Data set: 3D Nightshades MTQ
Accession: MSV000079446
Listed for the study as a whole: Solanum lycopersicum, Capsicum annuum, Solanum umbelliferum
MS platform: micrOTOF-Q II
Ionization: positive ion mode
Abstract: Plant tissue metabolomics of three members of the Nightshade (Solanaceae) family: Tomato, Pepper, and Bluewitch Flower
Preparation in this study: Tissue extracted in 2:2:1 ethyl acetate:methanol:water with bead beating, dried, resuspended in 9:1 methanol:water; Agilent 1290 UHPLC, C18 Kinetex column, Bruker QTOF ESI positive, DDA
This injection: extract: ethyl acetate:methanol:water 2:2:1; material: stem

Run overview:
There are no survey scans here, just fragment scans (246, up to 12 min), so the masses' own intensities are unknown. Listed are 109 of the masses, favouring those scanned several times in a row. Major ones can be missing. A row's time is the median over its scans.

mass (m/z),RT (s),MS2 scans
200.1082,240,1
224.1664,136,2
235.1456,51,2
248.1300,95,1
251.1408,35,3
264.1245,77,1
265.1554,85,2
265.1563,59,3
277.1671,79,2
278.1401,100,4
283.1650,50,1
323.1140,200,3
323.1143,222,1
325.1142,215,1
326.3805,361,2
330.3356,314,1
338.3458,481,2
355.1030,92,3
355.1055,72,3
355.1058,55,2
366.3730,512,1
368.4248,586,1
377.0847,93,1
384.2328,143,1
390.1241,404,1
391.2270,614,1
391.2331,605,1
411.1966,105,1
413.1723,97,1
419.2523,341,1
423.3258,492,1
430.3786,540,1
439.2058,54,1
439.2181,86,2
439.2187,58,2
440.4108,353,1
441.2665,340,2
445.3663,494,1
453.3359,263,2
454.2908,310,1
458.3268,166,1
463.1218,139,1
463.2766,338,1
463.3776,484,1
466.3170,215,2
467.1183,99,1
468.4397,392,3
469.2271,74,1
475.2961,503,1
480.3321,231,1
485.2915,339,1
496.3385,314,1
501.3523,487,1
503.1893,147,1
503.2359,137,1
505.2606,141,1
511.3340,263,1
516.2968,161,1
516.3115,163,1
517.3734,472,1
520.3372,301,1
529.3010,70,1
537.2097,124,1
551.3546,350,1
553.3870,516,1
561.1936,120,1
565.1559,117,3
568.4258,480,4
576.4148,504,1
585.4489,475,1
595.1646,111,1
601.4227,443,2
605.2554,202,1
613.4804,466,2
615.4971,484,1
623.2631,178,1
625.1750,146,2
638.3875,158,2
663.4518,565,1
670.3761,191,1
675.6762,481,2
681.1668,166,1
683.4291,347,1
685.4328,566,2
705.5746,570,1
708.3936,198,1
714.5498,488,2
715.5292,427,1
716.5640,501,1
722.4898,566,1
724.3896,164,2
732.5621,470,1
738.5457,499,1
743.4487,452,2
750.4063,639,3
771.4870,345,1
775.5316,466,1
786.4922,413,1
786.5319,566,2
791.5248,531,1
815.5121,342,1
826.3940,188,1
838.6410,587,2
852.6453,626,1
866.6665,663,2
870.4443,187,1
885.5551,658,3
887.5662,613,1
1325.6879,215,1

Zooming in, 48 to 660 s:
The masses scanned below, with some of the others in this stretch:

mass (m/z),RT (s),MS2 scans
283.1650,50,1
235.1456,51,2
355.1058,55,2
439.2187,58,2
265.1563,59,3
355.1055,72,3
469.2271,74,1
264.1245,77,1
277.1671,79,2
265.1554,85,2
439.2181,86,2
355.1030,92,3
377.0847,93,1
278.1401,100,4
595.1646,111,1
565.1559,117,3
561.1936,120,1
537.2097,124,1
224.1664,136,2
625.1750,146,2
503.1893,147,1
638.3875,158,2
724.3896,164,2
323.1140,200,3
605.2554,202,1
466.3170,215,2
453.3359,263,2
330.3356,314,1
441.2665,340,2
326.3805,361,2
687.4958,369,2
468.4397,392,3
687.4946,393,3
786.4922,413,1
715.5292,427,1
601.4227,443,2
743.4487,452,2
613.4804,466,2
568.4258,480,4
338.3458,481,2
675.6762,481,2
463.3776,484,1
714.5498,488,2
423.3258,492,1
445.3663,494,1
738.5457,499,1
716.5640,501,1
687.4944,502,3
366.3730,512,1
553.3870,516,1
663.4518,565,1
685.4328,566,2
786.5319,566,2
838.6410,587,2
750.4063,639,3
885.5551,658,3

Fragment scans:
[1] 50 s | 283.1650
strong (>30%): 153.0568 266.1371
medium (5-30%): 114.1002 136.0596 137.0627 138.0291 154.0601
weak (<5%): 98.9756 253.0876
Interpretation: C14H23N2O4+; most likely C14H22N2O4 as [M+H]+. No structure assigned. A better scan would help confirm this. Confidence 0.89.
Peak assignments: 266.1371 C14H20NO4+ (NH3 lost); 153.0568 C8H9O3+ (C6H14N2O lost); 136.0596 C4H10NO4+ (C10H13N lost)
Ranked candidates for C14H22N2O4 [M+H]+: COc1c(O)ccc(CCC(=O)NCCCCN)c1O (in silico) 0.12; none of these 0.88

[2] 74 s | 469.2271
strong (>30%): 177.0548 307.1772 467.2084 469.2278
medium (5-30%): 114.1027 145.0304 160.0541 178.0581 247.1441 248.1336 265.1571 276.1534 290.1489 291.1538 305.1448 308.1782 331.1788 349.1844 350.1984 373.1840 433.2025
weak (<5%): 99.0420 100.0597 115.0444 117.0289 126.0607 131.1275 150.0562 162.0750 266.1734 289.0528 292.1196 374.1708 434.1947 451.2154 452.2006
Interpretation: C21H33N4O8+; most likely C21H32N4O8 as [M+H]+. No structure assigned. Confidence 0.74.
Peak assignments: 469.2278 precursor; 434.1947 C21H28N3O7+ (H2O + NH3 lost); 373.1840 C18H29O8+ (C3H4N4 lost); 350.1984 C19H28NO5+ (C2H5N3O3 lost); 349.1844 C16H29O8+ (C5H4N4 lost); 305.1448 C11H21N4O6+ (C10H12O2 lost); 292.1196 C15H18NO5+ (C6H15N3O3 lost); 276.1534 C18H18N3+; 177.0548 C10H9O3+; 150.0562 C8H8NO2+; 145.0304 C9H5O2+; 117.0289 C3H5N2O3+; 114.1027 C5H12N3+

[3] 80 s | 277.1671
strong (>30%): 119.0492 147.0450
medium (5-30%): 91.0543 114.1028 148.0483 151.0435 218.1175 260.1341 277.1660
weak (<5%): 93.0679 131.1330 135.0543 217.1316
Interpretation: Likely Coumaroyl agmatine, NC(N)=NCCCCNC(=O)C=Cc1ccc(O)cc1 (C14H20N4O2, [M+H]+). Confidence 0.80.
Peak assignments: 277.1660 precursor; 218.1175 C13H16NO2+ (*CCCCNC(=O)C=Cc1ccc(O)cc1); 147.0450 C9H7O2+ coumaroyl acylium; 119.0492 C8H7O+ (*C=Cc1ccc(O)cc1); 114.1028 C5H12N3+ (*CCCCN=C(N)N); 91.0543 C7H7+ benzyl/tropylium
Ranked candidates for C14H20N4O2 [M+H]+: Coumaroyl agmatine, NC(N)=NCCCCNC(=O)C=Cc1ccc(O)cc1 0.80; none of these 0.20

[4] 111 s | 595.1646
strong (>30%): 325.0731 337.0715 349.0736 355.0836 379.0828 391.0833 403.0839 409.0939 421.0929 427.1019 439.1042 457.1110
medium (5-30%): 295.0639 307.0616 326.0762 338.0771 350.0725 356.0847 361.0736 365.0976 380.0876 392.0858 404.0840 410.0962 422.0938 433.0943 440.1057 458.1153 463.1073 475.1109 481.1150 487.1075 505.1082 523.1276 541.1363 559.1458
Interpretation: Ion formula C27H31O15+; adduct and structure open.

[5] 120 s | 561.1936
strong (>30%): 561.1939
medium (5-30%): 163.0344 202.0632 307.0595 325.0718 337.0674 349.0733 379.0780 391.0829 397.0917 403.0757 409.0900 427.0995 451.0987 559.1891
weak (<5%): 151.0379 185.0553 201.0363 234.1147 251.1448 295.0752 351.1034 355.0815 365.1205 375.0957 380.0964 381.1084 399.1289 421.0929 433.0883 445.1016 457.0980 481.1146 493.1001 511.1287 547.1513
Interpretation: Ion formula probably C26H34NaO12+. This spectrum alone may not be enough to confirm it. Confidence 0.52.
Peak assignments: 427.0995 C20H20NaO9+ (C6H14O3 lost); 397.0917 C19H18NaO8+ (C7H16O4 lost); 391.0829 C13H20NaO12+ (C13H14 lost); 355.0815 C17H16NaO7+; 351.1034 C15H20NaO8+; 349.0733 C11H18NaO11+; 337.0674 C17H14NaO6+; 325.0718 C16H14NaO6+

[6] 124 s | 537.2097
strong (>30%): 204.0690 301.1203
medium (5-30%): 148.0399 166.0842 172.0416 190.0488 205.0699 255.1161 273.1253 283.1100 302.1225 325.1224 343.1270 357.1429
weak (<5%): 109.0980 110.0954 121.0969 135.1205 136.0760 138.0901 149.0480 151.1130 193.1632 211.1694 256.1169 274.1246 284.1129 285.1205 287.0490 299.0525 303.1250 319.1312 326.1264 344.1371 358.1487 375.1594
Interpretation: Ion formula probably C25H33N2O11+. Confidence 0.70.
Peak assignments: 344.1371 C15H22NO8+ (C10H11NO3 lost); 301.1203 C16H17N2O4+; 273.1253 C15H17N2O3+; 172.0416 C10H6NO2+; 148.0399 C8H6NO2+; 136.0760 C8H10NO+

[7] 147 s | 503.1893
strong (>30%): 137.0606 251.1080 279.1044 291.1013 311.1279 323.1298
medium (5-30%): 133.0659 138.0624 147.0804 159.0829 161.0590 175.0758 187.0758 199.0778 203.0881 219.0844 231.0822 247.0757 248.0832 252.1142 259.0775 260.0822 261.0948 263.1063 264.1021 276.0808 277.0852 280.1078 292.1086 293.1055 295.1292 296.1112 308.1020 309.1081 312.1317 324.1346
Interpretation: Tentatively Dehydrodiconiferyl alcohol 4-O-beta-D-glucopyranoside, COc1cc(C2Oc3c(OC)cc(C=CCO)cc3C2CO)ccc1OC1OC(CO)C(O)C(O)C1O or a related isomer (C26H32O11, [M+H-H2O]+). Confidence 0.63.
Peak assignments: 323.1298 C20H19O4+ (C6H12O6 lost); 311.1279 C19H19O4+ (C7H12O6 lost); 291.1013 C19H15O3+; 279.1044 C18H15O3+; 277.0852 C18H13O3+; 263.1063 C18H15O2+; 261.0948 C18H13O2+; 259.0775 C18H11O2+; 251.1080 C17H15O2+; 247.0757 C17H11O2+; 231.0822 C17H11O+; 203.0881 C16H11+; 199.0778 C13H11O2+; 187.0758 C12H11O2+; 175.0758 C11H11O2+; 161.0590 C10H9O2+; 159.0829 C11H11O+; 147.0804 C10H11O+; 137.0606 C8H9O2+; 133.0659 C9H9O+

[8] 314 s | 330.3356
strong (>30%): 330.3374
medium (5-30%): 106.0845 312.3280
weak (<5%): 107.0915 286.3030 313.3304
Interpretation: Ion formula C20H44NO2+; adduct and structure open.

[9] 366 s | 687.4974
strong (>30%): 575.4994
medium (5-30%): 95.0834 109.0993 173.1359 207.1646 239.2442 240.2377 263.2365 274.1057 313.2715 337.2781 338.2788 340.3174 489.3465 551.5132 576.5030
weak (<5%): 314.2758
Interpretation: Tentatively CCCCCC=CCC=CCCCCCCCC(=O)OC(COC(=O)CCCCCCCCCCCCCCC)COP(=O)(O)OC or a related isomer (C38H71O8P, [M+H]+). Confidence 0.58. Class: Glycerophospholipids.
Peak assignments: 337.2781 C21H37O3+; 313.2715 C19H37O3+; 263.2365 C18H31O+

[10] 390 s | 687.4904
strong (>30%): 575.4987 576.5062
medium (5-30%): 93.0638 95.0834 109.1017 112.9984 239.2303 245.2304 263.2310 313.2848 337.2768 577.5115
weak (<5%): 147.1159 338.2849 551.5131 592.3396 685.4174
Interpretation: Tentatively CCCCCC=CCC=CCCCCCCCC(=O)OC(COC(=O)CCCCCCCCCCCCCCC)COP(=O)(O)OC or a related isomer (C38H71O8P, [M+H]+). Confidence 0.59.
Peak assignments: 337.2768 C21H37O3+; 245.2304 C18H29+; 147.1159 C11H15+; 109.1017 C8H13+

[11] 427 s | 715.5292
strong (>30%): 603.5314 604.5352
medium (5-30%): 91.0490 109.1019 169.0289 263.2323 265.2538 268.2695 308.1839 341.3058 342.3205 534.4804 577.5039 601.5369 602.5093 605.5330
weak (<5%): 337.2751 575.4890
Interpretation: Tentatively CCCCCC=CCC=CCCCCCCCC(=O)OC(COC(=O)CCCCCCCCCCCCCCCCC)COP(=O)(O)OC or a related isomer (C40H75O8P, [M+H]+). Confidence 0.50.
Peak assignments: 341.3058 C21H41O3+; 337.2751 C21H37O3+; 265.2538 C18H33O+; 109.1019 C8H13+

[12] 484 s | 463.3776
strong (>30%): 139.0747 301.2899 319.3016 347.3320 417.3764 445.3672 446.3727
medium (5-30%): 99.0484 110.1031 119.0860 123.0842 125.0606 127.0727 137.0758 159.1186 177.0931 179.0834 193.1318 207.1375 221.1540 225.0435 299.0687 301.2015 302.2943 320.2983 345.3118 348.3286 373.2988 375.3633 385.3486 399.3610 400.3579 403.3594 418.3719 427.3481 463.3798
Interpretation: Ion formula probably C29H51O4+. Confidence 0.63.
Peak assignments: 463.3798 precursor; 445.3672 C29H49O3+ (H2O lost); 417.3764 C28H49O2+ (CH2O2 lost); 403.3594 C27H47O2+ (C2H4O2 lost); 399.3610 C28H47O+ (CH2O2 + H2O lost); 385.3486 C27H45O+ (C2H6O3 lost); 375.3633 C26H47O+ (C3H4O3 lost); 347.3320 C24H43O+ (C5H8O3 lost); 319.3016 C22H39O+ (C7H12O3 lost); 301.2899 C22H37+ (C7H14O4 lost); 221.1540 C14H21O2+; 207.1375 C13H19O2+; 177.0931 C11H13O2+; 159.1186 C12H15+; 139.0747 C8H11O2+; 125.0606 C7H9O2+; 119.0860 C9H11+

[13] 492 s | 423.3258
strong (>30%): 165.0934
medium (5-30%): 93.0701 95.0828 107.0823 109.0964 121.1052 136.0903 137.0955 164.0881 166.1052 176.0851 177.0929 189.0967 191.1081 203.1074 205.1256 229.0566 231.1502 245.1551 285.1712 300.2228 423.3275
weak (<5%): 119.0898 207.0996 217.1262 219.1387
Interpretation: Ion formula probably C29H43O2+. Confidence 0.69. Class: Prenol lipids.
Peak assignments: 423.3275 precursor; 245.1551 C16H21O2+ (C13H22 lost); 219.1387 C14H19O2+; 205.1256 C13H17O2+; 203.1074 C13H15O2+; 191.1081 C12H15O2+; 177.0929 C11H13O2+; 165.0934 C10H13O2+; 137.0955 C9H13O+; 93.0701 C7H9+
Ranked candidates: Vatiquinone, CC(C)=CCCC(C)=CCCC(C)=CCCC(C)(O)CCC1=C(C)C(=O)C(C)=C(C)C1=O as [M+H-H2O]+ 0.07; CC(C=CC1C(C)CCCC1(C)C)=CC=CC1(C)CCc2c(C)c(O)c(C)c(C)c2O1 as [M+H]+ 0.06; CC(C)=CCCC(C)=CCCC(C)=CC=CC1(C)CCc2c(C)c(O)c(C)c(C)c2O1 as [M+H]+ (in silico) 0.04; none of these 0.83

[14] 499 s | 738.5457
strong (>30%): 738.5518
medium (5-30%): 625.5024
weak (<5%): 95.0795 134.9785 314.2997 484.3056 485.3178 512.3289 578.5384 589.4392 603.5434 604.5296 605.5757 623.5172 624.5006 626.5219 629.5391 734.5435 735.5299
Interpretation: Ion formula probably C40H77NNaO9+. This ion alone may not settle the call. Confidence 0.80.
Peak assignments: 738.5518 precursor; 629.5391 C37H73O7+ (C3H4NNaO2 lost); 623.5172 C34H71O9+ (C6H6NNa lost); 603.5434 C39H71O4+; 589.4392 C32H61O9+ (C8H16NNa lost); 485.3178 C26H45O8+

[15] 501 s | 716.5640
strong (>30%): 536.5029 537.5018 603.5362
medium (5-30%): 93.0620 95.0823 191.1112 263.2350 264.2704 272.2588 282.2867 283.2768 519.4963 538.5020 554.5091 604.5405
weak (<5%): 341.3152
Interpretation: Ion formula probably C40H78NO9+. Confidence 0.82.
Peak assignments: 603.5362 C39H71O4+; 538.5020 C37H64NO+; 537.5018 C38H65O+; 536.5029 C34H66NO3+ (C6H12O6 lost); 519.4963 C38H63+; 272.2588 C16H34NO2+; 264.2704 C18H34N+

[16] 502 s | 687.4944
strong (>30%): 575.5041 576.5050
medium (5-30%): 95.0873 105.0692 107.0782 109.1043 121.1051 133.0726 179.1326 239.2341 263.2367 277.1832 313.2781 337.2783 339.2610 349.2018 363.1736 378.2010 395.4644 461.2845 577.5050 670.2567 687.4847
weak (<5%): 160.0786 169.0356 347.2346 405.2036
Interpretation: Tentatively CCCCCC=CCC=CCCCCCCCC(=O)OC(COC(=O)CCCCCCCCCCCCCCC)COP(=O)(O)OC or a related isomer (C38H71O8P, [M+H]+). Confidence 0.58.
Peak assignments: 405.2036 C19H34O7P+; 395.4644 C28H59+; 349.2018 C20H29O5+; 337.2783 C21H37O3+; 313.2781 C19H37O3+; 277.1832 C17H25O3+; 263.2367 C18H31O+; 105.0692 C8H9+; 95.0873 C7H11+

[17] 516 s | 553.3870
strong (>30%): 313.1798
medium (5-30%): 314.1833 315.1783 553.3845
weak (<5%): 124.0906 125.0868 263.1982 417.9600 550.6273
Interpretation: C30H58NaO5S+; most likely C30H58O5S as [M+Na]+. No structure assigned. Confidence 0.71.
Peak assignments: 313.1798 C15H30NaO3S+
Ranked candidates for C30H58O5S [M+Na]+: Didodecyl 3,3'-sulphinylbispropionate, CCCCCCCCCCCCOC(=O)CC[S+]([O-])CCC(=O)OCCCCCCCCCCCC 0.37; none of these 0.63

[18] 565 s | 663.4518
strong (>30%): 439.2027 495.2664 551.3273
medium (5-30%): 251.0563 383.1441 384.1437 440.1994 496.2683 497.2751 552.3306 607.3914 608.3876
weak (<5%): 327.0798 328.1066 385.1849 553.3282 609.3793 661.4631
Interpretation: Likely Tris(2,4-di-tert-butylphenyl)phosphate, CC(C)(C)c1ccc(OP(=O)(Oc2ccc(C(C)(C)C)cc2C(C)(C)C)Oc2ccc(C(C)(C)C)cc2C(C)(C)C)c(C(C)(C)C)c1 (C42H63O4P, [M+H]+). Confidence 0.84.
Peak assignments: 607.3914 C38H56O4P+ (C4H8 lost); 551.3273 C34H48O4P+ (C8H16 lost); 495.2664 C30H40O4P+ (C12H24 lost); 439.2027 C26H32O4P+; 383.1441 C22H24O4P+
Ranked candidates for C42H63O4P [M+H]+: Tris(2,4-di-tert-butylphenyl)phosphate, CC(C)(C)c1ccc(OP(=O)(Oc2ccc(C(C)(C)C)cc2C(C)(C)C)Oc2ccc(C(C)(C)C)cc2C(C)(C)C)c(C(C)(C)C)c1 0.84; none of these 0.16

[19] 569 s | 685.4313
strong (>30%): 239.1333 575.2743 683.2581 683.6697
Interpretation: Appears at about the same time as scan 18, and the two masses fit one molecule, C42H63O4P, as [M+H]+ there and [M+Na]+ here. So this ion is probably C42H63NaO4P+.

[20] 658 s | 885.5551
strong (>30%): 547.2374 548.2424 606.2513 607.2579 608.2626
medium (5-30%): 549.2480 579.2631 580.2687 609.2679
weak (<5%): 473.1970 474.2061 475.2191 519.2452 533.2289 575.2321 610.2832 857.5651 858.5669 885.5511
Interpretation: C55H73N4O6+; most likely C55H72N4O6 as [M+H]+. No structure assigned. Confidence 0.90.
Peak assignments: 885.5511 precursor; 857.5651 C54H73N4O5+ (CO lost); 607.2579 C35H35N4O6+; 579.2631 C34H35N4O5+; 547.2374 C33H31N4O4+

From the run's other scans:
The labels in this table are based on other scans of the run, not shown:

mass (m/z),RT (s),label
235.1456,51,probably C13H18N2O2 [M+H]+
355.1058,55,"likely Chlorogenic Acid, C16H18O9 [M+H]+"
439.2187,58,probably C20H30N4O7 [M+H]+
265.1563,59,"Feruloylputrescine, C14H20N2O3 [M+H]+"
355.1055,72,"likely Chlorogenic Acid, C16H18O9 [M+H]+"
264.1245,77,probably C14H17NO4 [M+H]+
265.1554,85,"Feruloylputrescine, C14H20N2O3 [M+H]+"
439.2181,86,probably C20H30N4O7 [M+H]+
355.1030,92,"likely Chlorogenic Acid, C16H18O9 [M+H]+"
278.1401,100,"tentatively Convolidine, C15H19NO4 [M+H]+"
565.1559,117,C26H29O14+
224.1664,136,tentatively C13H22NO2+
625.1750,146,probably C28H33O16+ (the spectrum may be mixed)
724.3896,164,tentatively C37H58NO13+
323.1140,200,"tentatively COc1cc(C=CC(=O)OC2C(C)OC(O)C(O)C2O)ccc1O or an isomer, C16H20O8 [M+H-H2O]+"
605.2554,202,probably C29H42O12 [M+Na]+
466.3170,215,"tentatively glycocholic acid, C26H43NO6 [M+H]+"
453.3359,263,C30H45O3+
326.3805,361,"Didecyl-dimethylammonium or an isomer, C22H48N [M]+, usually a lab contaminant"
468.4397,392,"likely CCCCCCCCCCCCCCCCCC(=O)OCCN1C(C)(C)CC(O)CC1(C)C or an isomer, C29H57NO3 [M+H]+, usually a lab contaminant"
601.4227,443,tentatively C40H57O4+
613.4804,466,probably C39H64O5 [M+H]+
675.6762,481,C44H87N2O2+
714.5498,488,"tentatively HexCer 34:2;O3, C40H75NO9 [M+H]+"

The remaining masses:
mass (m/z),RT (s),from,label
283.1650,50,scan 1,probably C14H22N2O4 [M+H]+
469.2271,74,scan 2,probably C21H32N4O8 [M+H]+
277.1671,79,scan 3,"likely Coumaroyl agmatine, C14H20N4O2 [M+H]+"
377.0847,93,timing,probably [M+Na]+ of the molecule that gives 355.1030 (likely Chlorogenic Acid)
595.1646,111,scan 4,probably C27H31O15+
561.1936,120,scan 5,tentatively C26H34NaO12+
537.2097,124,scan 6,tentatively C25H33N2O11+
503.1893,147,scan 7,"tentatively Dehydrodiconiferyl alcohol 4-O-beta-D-glucopyranoside or an isomer, C26H32O11 [M+H-H2O]+"
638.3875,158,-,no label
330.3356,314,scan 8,probably C20H44NO2+
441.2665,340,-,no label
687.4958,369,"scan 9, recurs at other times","tentatively CCCCCC=CCC=CCCCCCCCC(=O)OC(COC(=O)CCCCCCCCCCCCCCC)COP(=O)(O)OC or an isomer, C38H71O8P [M+H]+ (perhaps background, or a peak's tail)"
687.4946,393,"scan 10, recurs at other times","tentatively CCCCCC=CCC=CCCCCCCCC(=O)OC(COC(=O)CCCCCCCCCCCCCCC)COP(=O)(O)OC or an isomer, C38H71O8P [M+H]+ (perhaps background, or a peak's tail)"
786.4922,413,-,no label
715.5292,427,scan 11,"tentatively CCCCCC=CCC=CCCCCCCCC(=O)OC(COC(=O)CCCCCCCCCCCCCCCCC)COP(=O)(O)OC or an isomer, C40H75O8P [M+H]+"
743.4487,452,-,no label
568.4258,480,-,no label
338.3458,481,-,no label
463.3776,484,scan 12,tentatively C29H51O4+
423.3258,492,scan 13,tentatively C29H43O2+
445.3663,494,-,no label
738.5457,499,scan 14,tentatively C40H77NNaO9+
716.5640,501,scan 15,tentatively C40H78NO9+
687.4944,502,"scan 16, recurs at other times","tentatively CCCCCC=CCC=CCCCCCCCC(=O)OC(COC(=O)CCCCCCCCCCCCCCC)COP(=O)(O)OC or an isomer, C38H71O8P [M+H]+ (perhaps background, or a peak's tail)"
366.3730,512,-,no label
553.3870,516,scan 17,probably C30H58O5S [M+Na]+
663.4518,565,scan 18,"likely Tris(2,4-di-tert-butylphenyl)phosphate, C42H63O4P [M+H]+, usually a lab contaminant"
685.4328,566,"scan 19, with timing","probably [M+Na]+ of the molecule that gives 663.4518 (likely Tris(2,4-di-tert-butylphenyl)phosphate), usually a lab contaminant"
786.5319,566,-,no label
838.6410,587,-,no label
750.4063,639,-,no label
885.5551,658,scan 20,probably C55H72N4O6 [M+H]+

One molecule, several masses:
- At 92 s, 2 masses probably come from one molecule, likely Chlorogenic Acid (C16H18O9): 355.1030 [M+H]+ and 377.0847 [M+Na]+.
- At 565 s, 2 masses probably come from one molecule, likely Tris(2,4-di-tert-butylphenyl)phosphate (C42H63O4P), usually a lab contaminant: 663.4518 [M+H]+ and 685.4328 [M+Na]+.